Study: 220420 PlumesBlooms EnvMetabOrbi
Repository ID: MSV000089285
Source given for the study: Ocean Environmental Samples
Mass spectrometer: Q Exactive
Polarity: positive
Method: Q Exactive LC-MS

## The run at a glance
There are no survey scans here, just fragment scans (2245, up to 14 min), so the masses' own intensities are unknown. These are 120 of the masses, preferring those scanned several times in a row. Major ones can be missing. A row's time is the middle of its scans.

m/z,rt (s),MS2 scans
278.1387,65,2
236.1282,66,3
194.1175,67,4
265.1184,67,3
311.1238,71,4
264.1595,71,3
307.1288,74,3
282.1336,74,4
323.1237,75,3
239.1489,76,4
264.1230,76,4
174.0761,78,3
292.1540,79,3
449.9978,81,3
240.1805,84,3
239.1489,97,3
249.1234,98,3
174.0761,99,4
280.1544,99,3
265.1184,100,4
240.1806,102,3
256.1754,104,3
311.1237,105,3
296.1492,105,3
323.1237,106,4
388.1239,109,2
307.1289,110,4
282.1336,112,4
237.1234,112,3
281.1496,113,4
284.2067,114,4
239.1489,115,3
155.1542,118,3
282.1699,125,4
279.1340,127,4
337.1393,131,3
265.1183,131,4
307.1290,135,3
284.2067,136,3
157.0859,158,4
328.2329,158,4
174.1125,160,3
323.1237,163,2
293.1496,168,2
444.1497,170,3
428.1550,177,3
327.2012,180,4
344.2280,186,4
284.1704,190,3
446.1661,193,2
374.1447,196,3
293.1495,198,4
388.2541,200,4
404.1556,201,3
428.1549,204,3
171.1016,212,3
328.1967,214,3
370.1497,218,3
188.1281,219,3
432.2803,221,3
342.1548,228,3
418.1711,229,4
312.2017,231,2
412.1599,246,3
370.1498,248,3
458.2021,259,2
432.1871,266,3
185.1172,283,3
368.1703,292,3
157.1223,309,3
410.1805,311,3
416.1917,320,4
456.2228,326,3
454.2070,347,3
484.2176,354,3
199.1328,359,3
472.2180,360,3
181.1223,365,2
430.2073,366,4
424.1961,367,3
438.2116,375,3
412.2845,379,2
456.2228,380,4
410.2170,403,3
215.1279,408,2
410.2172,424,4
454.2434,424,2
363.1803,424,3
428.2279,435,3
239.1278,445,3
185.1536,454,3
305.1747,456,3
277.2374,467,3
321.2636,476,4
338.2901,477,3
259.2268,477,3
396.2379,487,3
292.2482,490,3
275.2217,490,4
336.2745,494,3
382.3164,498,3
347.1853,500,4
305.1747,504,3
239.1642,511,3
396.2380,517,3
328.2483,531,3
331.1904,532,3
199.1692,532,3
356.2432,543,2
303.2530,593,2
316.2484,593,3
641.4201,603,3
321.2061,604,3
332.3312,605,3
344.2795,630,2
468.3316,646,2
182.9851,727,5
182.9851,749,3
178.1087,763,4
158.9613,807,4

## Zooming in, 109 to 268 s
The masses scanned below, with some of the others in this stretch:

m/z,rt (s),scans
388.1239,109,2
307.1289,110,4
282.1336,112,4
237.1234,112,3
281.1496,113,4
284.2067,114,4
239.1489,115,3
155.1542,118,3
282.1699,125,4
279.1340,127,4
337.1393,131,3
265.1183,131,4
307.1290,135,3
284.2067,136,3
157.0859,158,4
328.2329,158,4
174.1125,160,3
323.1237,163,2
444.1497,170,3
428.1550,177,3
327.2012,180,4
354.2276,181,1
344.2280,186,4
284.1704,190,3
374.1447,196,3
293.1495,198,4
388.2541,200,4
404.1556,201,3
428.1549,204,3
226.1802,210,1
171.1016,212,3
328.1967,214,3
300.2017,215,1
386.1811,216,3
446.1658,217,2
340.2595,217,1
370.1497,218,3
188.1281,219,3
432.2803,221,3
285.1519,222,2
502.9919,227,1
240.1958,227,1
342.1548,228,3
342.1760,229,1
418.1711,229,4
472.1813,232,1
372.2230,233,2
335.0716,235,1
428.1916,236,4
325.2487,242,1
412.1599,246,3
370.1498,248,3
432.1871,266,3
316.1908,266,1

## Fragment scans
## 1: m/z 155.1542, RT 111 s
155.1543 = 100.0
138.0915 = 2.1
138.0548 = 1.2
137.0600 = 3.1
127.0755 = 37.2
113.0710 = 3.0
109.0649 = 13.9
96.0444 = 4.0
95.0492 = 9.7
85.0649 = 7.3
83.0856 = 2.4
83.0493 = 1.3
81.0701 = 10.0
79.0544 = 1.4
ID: Fragments with one fitting formula: 83.0856 C6H11+, 81.0701 C6H9+. No confident formula. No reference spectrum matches.

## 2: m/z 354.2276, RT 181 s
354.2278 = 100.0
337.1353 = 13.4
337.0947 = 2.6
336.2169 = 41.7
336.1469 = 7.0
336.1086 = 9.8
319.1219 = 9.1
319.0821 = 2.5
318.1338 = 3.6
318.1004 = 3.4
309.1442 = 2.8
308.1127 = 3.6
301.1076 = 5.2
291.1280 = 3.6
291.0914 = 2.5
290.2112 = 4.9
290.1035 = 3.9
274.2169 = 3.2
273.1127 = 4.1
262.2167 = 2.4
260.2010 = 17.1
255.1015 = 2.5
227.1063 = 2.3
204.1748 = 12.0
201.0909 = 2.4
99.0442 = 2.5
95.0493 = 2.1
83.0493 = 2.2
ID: Likely formula C19H31NO5 ([M+H]+, ion C19H32NO5+).
Peak formulas, by exact mass: m/z 83.0493 C5H7O+ | m/z 95.0493 C6H7O+ | m/z 99.0442 C5H7O2+ | m/z 204.1748 C14H22N+ | m/z 260.2010 C17H26NO+ (C2H6O4 lost) | m/z 262.2167 C17H28NO+ (C2H4O4 lost) | m/z 274.2169 C18H28NO+ (CH4O4 lost) | m/z 290.2112 C18H28NO2+ (CH2O2 + H2O lost) | m/z 336.2169 C19H30NO4+ (H2O lost) | m/z 354.2278 precursor

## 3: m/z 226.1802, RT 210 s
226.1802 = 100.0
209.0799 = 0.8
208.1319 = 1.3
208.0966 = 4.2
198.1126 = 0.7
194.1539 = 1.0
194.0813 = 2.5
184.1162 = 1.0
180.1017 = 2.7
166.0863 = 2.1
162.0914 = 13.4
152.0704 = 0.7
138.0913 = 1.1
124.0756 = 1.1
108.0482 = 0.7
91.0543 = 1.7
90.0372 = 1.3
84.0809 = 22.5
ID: Best ion formula, uncertain: C13H24NO2+.

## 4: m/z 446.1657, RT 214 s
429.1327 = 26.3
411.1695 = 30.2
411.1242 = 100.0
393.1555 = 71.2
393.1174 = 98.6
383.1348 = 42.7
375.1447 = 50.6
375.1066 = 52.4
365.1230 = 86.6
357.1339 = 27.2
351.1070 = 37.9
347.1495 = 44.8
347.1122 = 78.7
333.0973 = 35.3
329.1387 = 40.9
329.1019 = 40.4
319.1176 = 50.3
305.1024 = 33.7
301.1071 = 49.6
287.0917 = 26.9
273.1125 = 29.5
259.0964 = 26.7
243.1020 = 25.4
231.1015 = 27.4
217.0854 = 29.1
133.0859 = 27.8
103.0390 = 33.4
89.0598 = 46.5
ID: Likely formula C19H24O11 ([M+NH4]+, ion C19H28NO11+).
Peak formulas, by exact mass: m/z 89.0598 C4H9O2+ | m/z 103.0390 C4H7O3+ | m/z 217.0854 C13H13O3+ | m/z 231.1015 C14H15O3+ | m/z 243.1020 C15H15O3+ | m/z 273.1125 C16H17O4+ | m/z 287.0917 C16H15O5+ | m/z 301.1071 C17H17O5+ | m/z 305.1024 C16H17O6+ | m/z 319.1176 C17H19O6+ | m/z 329.1019 C18H17O6+ | m/z 333.0973 C17H17O7+ | m/z 347.1122 C18H19O7+ | m/z 351.1070 C17H19O8+ | m/z 365.1230 C18H21O8+ | m/z 375.1066 C19H19O8+ | m/z 383.1348 C18H23O9+ (CH5NO2 lost) | m/z 393.1174 C19H21O9+ (2 H2O + NH3 lost)

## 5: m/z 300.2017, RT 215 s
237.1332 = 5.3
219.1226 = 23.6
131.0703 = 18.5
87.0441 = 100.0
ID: Tentatively Hexaethylene glycol, OCCOCCOCCOCCOCCOCCO (C12H26O7, [M+NH4]+).
Candidates for C12H26O7 [M+NH4]+, with the chance of each: Hexaethylene glycol, OCCOCCOCCOCCOCCOCCO: 0.61 | something else: 0.39
Peak formulas, by exact mass: m/z 87.0441 C4H7O2+ | m/z 131.0703 C6H11O3+ | m/z 219.1226 C10H19O5+ | m/z 237.1332 C10H21O6+

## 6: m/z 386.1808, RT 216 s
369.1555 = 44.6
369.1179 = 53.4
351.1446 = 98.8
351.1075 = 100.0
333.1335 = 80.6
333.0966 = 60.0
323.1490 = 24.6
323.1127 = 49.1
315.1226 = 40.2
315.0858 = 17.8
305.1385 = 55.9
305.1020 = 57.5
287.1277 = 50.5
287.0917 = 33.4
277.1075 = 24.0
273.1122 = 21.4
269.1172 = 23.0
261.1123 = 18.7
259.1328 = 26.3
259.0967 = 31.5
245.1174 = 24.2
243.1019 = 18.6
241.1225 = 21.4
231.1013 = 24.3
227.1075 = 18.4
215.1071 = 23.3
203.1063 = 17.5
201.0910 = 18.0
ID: Likely formula C18H24O8 ([M+NH4]+, ion C18H28NO8+).
Peak formulas, by exact mass: m/z 201.0910 C13H13O2+ | m/z 203.1063 C13H15O2+ | m/z 227.1075 C15H15O2+ | m/z 241.1225 C16H17O2+ | m/z 243.1019 C15H15O3+ | m/z 245.1174 C15H17O3+ | m/z 259.0967 C15H15O4+ | m/z 259.1328 C16H19O3+ | m/z 261.1123 C15H17O4+ | m/z 269.1172 C17H17O3+ | m/z 273.1122 C16H17O4+ | m/z 277.1075 C15H17O5+ | m/z 287.0917 C16H15O5+ | m/z 287.1277 C17H19O4+ | m/z 305.1020 C16H17O6+ | m/z 305.1385 C17H21O5+ | m/z 315.1226 C18H19O5+ | m/z 323.1127 C16H19O7+ | m/z 323.1490 C17H23O6+ (CH5NO2 lost) | m/z 333.1335 C18H21O6+ (2 H2O + NH3 lost) | m/z 351.1446 C18H23O7+ (H2O + NH3 lost) | m/z 369.1555 C18H25O8+ (NH3 lost)

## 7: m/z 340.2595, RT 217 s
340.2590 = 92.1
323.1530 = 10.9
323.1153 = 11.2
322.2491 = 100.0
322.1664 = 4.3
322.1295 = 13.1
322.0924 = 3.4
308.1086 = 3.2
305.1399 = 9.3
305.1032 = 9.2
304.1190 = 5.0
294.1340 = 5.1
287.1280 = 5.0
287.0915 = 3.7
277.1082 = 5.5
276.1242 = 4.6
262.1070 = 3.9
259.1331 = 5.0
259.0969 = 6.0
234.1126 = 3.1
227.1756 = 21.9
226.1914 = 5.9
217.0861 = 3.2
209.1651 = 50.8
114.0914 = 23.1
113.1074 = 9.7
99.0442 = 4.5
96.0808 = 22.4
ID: Tentatively O=C1CCCCCNC(=O)CCCCCNC(=O)CCCCCN1 (C18H33N3O3, [M+H]+). Likely class: Lactams.
Candidates, with the chance of each: O=C1CCCCCNC(=O)CCCCCNC(=O)CCCCCN1 as [M+H]+: 0.67 | 6-[6-(6-aminohexanoylamino)hexanoylamino]hexanoic acid, NCCCCCC(=O)NCCCCCC(=O)NCCCCCC(=O)O as [M+H-H2O]+: 0.03 | something else: 0.30
Peak formulas, by exact mass: m/z 96.0808 C6H10N+ | m/z 99.0442 C5H7O2+ | m/z 113.1074 C6H13N2+ | m/z 114.0914 C6H12NO+ | m/z 209.1651 C12H21N2O+ | m/z 226.1914 C12H24N3O+ | m/z 227.1756 C12H23N2O2+ | m/z 322.2491 C18H32N3O2+ (H2O lost) | m/z 340.2590 precursor

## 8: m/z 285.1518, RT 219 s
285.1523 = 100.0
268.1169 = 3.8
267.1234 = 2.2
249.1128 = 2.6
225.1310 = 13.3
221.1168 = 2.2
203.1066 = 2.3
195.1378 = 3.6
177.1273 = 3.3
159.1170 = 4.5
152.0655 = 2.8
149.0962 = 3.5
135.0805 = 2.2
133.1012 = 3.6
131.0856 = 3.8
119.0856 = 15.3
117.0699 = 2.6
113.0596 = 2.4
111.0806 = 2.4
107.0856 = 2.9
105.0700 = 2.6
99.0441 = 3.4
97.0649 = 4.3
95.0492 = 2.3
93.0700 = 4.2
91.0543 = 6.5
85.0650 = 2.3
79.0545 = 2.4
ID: Best ion formula, uncertain: C15H25O3S+.
Peak formulas, by exact mass: m/z 79.0545 C6H7+ | m/z 85.0650 C5H9O+ | m/z 91.0543 C7H7+ | m/z 93.0700 C7H9+ | m/z 95.0492 C6H7O+ | m/z 97.0649 C6H9O+ | m/z 99.0441 C5H7O2+ | m/z 105.0700 C8H9+ | m/z 107.0856 C8H11+ | m/z 111.0806 C7H11O+ | m/z 113.0596 C6H9O2+ | m/z 117.0699 C9H9+ | m/z 119.0856 C9H11+ | m/z 131.0856 C10H11+ | m/z 135.0805 C9H11O+ | m/z 149.0962 C10H13O+ | m/z 152.0655 C9H12S+• | m/z 159.1170 C12H15+ | m/z 177.1273 C12H17O+ | m/z 195.1378 C12H19O2+ (C3H6OS lost) | m/z 203.1066 C13H15O2+ | m/z 221.1168 C13H17O3+ | m/z 225.1310 C13H21OS+ (C2H4O2 lost) | m/z 285.1523 precursor

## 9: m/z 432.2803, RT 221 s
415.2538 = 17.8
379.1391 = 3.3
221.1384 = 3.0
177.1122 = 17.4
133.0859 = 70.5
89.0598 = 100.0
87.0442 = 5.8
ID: [M+NH4]+ of C18H38O10, probably Nonaethylene glycol, OCCOCCOCCOCCOCCOCCOCCOCCOCCO. Likely class: Organooxygen compounds.
Candidates for C18H38O10 [M+NH4]+, with the chance of each: Nonaethylene glycol, OCCOCCOCCOCCOCCOCCOCCOCCOCCO: 0.88 | something else: 0.12
Peak formulas, by exact mass: m/z 87.0442 C4H7O2+ | m/z 89.0598 C4H9O2+ from *CCOCCO | m/z 177.1122 C8H17O4+ from *CCOCCOCCOCCO | m/z 415.2538 C18H39O10+ (NH3 lost)

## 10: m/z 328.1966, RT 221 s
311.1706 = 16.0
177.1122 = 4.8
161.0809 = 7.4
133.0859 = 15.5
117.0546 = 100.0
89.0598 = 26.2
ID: [M+NH4]+ of C13H26O8, probably COC(=O)COCCOCCOCCOCCOCCO. Likely class: Carboxylic acids and derivatives.
Candidates for C13H26O8 [M+NH4]+, with the chance of each: COC(=O)COCCOCCOCCOCCOCCO: 0.73 | something else: 0.27
Peak formulas, by exact mass: m/z 89.0598 C4H9O2+ from *CCOCCO | m/z 117.0546 C5H9O3+ | m/z 161.0809 C7H13O4+ | m/z 177.1122 C8H17O4+ from *CCOCCOCCOCCO | m/z 311.1706 C13H27O8+ (NH3 lost)

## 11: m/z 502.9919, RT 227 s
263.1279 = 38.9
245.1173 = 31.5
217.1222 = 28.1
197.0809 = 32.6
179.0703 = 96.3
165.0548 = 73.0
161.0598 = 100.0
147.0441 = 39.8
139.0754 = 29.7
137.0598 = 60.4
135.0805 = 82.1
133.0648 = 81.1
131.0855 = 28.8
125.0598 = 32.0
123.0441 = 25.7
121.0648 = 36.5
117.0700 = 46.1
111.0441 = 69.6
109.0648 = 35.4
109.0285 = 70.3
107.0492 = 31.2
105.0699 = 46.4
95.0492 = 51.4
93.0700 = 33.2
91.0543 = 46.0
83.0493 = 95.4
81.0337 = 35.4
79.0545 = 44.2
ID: Fragments with one fitting formula: 139.0754 C8H11O2+, 137.0598 C8H9O2+, 135.0805 C9H11O+, 131.0855 C10H11+, 125.0598 C7H9O2+, 123.0441 C7H7O2+, 121.0648 C8H9O+, 117.0700 C9H9+, 111.0441 C6H7O2+, 109.0648 C7H9O+, 109.0285 C6H5O2+, 107.0492 C7H7O+, 105.0699 C8H9+, 95.0492 C6H7O+, 93.0700 C7H9+, 91.0543 C7H7+, 83.0493 C5H7O+, 81.0337 C5H5O+, 79.0545 C6H7+. Candidate ion formulas, none certain: C15H12NaO18+, score 0.11. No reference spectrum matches.

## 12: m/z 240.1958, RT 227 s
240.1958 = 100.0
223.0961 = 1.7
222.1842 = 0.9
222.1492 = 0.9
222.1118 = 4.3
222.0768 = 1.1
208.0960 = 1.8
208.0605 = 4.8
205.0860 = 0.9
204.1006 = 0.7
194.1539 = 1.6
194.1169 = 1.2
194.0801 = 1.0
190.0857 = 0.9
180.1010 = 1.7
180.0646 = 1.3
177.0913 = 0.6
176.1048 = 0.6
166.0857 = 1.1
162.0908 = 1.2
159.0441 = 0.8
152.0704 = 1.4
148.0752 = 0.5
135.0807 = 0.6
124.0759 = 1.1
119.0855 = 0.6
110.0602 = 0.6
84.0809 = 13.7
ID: Best ion formula, uncertain: C14H26NO2+. This spectrum alone may not be enough to confirm it.

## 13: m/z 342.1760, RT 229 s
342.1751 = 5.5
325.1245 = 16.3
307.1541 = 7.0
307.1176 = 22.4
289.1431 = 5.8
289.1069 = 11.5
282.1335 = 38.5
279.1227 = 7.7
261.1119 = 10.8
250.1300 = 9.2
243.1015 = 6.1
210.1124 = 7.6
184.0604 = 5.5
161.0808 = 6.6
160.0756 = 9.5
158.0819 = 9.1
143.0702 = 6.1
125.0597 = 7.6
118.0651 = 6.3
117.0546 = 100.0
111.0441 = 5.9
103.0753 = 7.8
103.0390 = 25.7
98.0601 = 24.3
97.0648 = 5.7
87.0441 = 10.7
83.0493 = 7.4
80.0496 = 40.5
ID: Best ion formula, uncertain: C13H28NO9+.
Peak formulas, by exact mass: m/z 83.0493 C5H7O+ | m/z 87.0441 C4H7O2+ | m/z 97.0648 C6H9O+ | m/z 103.0390 C4H7O3+ | m/z 103.0753 C5H11O2+ | m/z 111.0441 C6H7O2+ | m/z 117.0546 C5H9O3+ | m/z 125.0597 C7H9O2+ | m/z 143.0702 C7H11O3+ | m/z 158.0819 C7H12NO3+ | m/z 160.0756 C10H10NO+ | m/z 161.0808 C7H13O4+ | m/z 184.0604 C8H10NO4+ | m/z 210.1124 C11H16NO3+ | m/z 342.1751 precursor

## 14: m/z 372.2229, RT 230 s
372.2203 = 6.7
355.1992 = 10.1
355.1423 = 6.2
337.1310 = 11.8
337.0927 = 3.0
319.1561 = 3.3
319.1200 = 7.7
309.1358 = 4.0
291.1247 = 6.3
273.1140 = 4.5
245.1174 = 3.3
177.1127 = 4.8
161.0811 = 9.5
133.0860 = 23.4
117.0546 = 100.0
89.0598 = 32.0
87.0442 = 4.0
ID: [M+NH4]+ of C15H30O9; a weak lead is COC(=O)COCCOCCOCCOCCOCCOCCO or something close to it. Likely class: Carboxylic acids and derivatives.
Candidates for C15H30O9 [M+NH4]+, with the chance of each: COC(=O)COCCOCCOCCOCCOCCOCCO: 0.17 | O=C(O)CCOCCOCCOCCOCCOCCOCCO: 0.04 | something else: 0.79
Peak formulas, by exact mass: m/z 89.0598 C4H9O2+ | m/z 117.0546 C5H9O3+ | m/z 161.0811 C7H13O4+ | m/z 177.1127 C8H17O4+ | m/z 372.2203 precursor

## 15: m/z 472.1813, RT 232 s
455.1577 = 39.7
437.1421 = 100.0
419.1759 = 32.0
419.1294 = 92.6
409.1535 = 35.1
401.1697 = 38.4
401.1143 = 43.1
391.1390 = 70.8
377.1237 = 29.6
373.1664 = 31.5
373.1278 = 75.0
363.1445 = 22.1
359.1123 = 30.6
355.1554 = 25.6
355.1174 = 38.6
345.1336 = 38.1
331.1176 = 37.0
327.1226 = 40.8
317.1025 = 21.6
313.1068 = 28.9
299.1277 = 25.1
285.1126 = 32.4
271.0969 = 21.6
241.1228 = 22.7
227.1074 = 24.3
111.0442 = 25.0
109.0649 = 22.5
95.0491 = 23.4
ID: Likely formula C21H26O11 ([M+NH4]+, ion C21H30NO11+).
Peak formulas, by exact mass: m/z 95.0491 C6H7O+ | m/z 109.0649 C7H9O+ | m/z 111.0442 C6H7O2+ | m/z 227.1074 C15H15O2+ | m/z 241.1228 C16H17O2+ | m/z 299.1277 C18H19O4+ | m/z 313.1068 C18H17O5+ | m/z 327.1226 C19H19O5+ | m/z 331.1176 C18H19O6+ | m/z 345.1336 C19H21O6+ | m/z 355.1174 C20H19O6+ | m/z 359.1123 C19H19O7+ | m/z 363.1445 C19H23O7+ | m/z 373.1278 C20H21O7+ | m/z 377.1237 C19H21O8+ | m/z 391.1390 C20H23O8+

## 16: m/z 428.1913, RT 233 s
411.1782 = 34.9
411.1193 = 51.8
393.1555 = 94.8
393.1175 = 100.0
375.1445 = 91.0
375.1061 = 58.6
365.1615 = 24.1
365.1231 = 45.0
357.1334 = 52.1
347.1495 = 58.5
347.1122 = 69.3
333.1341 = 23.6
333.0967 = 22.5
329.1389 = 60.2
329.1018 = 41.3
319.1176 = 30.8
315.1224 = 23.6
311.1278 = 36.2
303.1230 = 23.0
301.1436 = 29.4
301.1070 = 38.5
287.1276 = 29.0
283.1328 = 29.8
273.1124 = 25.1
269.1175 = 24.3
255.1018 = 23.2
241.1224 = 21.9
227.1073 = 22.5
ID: Likely formula C20H26O9 ([M+NH4]+, ion C20H30NO9+).
Peak formulas, by exact mass: m/z 227.1073 C15H15O2+ | m/z 269.1175 C17H17O3+ | m/z 283.1328 C18H19O3+ | m/z 287.1276 C17H19O4+ | m/z 301.1070 C17H17O5+ | m/z 301.1436 C18H21O4+ | m/z 303.1230 C17H19O5+ | m/z 311.1278 C19H19O4+ | m/z 315.1224 C18H19O5+ | m/z 319.1176 C17H19O6+ | m/z 329.1018 C18H17O6+ | m/z 329.1389 C19H21O5+ | m/z 333.0967 C17H17O7+ | m/z 333.1341 C18H21O6+ | m/z 347.1122 C18H19O7+ | m/z 347.1495 C19H23O6+ | m/z 357.1334 C20H21O6+ | m/z 365.1231 C18H21O8+ | m/z 375.1445 C20H23O7+ (2 H2O + NH3 lost) | m/z 393.1555 C20H25O8+ (H2O + NH3 lost)

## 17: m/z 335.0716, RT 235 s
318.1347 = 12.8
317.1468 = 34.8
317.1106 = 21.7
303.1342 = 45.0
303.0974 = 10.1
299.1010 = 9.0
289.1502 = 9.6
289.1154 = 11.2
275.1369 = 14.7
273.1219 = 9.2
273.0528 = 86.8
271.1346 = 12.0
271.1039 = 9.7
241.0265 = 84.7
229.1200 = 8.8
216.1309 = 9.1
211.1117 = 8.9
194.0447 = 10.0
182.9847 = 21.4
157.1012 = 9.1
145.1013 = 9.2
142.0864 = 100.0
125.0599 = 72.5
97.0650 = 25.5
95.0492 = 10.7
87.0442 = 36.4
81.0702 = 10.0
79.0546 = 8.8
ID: Reads as metal adduct ion.

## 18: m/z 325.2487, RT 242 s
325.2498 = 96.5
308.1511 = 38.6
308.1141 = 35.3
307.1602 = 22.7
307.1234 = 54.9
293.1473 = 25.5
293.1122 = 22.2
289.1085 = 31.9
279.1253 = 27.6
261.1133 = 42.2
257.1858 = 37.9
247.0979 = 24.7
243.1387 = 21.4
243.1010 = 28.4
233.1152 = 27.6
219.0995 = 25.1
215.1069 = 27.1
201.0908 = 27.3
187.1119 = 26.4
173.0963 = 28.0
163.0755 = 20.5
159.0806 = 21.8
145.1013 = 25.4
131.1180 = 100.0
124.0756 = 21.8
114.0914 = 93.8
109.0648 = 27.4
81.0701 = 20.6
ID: Losses from the precursor: C5H8 to 257.1858. Fragments with one fitting formula: 145.1013 C11H13+, 131.1180 C6H15N2O+, 124.0756 C7H10NO+, 114.0914 C6H12NO+, 109.0648 C7H9O+, 81.0701 C6H9+. No confident formula. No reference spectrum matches.

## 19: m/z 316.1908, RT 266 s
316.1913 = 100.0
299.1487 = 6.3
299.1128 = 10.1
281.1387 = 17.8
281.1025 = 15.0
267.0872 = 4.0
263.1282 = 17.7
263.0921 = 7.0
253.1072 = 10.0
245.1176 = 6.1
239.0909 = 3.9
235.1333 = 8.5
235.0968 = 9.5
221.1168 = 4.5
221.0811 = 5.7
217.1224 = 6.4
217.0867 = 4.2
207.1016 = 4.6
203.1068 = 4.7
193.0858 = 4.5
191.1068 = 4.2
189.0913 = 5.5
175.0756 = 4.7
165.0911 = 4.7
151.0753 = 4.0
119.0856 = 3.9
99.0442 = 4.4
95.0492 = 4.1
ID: Fragments with one fitting formula: 165.0911 C10H13O2+, 151.0753 C9H11O2+, 119.0856 C9H11+, 99.0442 C5H7O2+, 95.0492 C6H7O+. No confident formula. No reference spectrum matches.

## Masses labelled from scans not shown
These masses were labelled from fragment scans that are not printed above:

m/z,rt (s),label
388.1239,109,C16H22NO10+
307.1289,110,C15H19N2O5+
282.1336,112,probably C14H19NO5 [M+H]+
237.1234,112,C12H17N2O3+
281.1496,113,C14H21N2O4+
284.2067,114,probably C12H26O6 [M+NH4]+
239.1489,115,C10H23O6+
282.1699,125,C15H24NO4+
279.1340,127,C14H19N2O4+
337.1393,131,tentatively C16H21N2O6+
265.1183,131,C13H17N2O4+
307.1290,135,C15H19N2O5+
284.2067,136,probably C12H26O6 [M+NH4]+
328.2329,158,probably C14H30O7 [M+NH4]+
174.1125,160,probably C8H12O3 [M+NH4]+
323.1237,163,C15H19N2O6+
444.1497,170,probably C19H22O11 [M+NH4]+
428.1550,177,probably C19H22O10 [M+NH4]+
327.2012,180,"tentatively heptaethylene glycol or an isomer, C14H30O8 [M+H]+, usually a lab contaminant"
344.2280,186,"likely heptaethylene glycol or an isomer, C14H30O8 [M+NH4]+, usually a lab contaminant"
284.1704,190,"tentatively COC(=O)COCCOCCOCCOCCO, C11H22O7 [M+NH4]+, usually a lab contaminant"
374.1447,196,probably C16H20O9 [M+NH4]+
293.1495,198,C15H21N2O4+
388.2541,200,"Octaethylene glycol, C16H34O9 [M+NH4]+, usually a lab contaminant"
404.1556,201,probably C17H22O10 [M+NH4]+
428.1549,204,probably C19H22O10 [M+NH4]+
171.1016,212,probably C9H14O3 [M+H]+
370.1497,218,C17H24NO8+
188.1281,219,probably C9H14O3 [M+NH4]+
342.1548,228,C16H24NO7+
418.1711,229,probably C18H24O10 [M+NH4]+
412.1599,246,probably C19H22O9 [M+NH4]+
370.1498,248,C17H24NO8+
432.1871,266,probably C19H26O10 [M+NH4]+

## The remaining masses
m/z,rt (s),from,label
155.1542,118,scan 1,unassigned
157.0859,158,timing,probably [M+H]+ of the molecule that gives 174.1125 (C8H12O3)
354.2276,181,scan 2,probably C19H31NO5 [M+H]+
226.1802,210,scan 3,tentatively C13H24NO2+
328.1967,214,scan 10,"likely COC(=O)COCCOCCOCCOCCOCCO, C13H26O8 [M+NH4]+, usually a lab contaminant"
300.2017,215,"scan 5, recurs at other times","tentatively Hexaethylene glycol, C12H26O7 [M+NH4]+, usually a lab contaminant (perhaps background, or a peak's tail)"
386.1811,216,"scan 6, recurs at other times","probably C18H24O8 [M+NH4]+ (perhaps background, or a peak's tail)"
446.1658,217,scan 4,probably C19H24O11 [M+NH4]+
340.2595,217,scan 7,"tentatively O=C1CCCCCNC(=O)CCCCCNC(=O)CCCCCN1, C18H33N3O3 [M+H]+, usually a lab contaminant"
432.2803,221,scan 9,"likely Nonaethylene glycol, C18H38O10 [M+NH4]+, usually a lab contaminant"
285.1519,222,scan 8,tentatively C15H25O3S+
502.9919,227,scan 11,unassigned
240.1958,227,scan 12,tentatively C14H26NO2+
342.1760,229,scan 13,tentatively C13H28NO9+
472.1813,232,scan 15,probably C21H26O11 [M+NH4]+
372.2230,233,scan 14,"tentatively COC(=O)COCCOCCOCCOCCOCCOCCO or an isomer, C15H30O9 [M+NH4]+, usually a lab contaminant"
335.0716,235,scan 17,probably a metal adduct ion
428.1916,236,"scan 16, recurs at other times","probably C20H26O9 [M+NH4]+ (perhaps background, or a peak's tail)"
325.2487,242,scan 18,unassigned
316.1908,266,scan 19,unassigned

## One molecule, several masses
- At 160 s, 2 masses probably come from one molecule, C8H12O3: 174.1125 [M+NH4]+ and 157.0859 [M+H]+.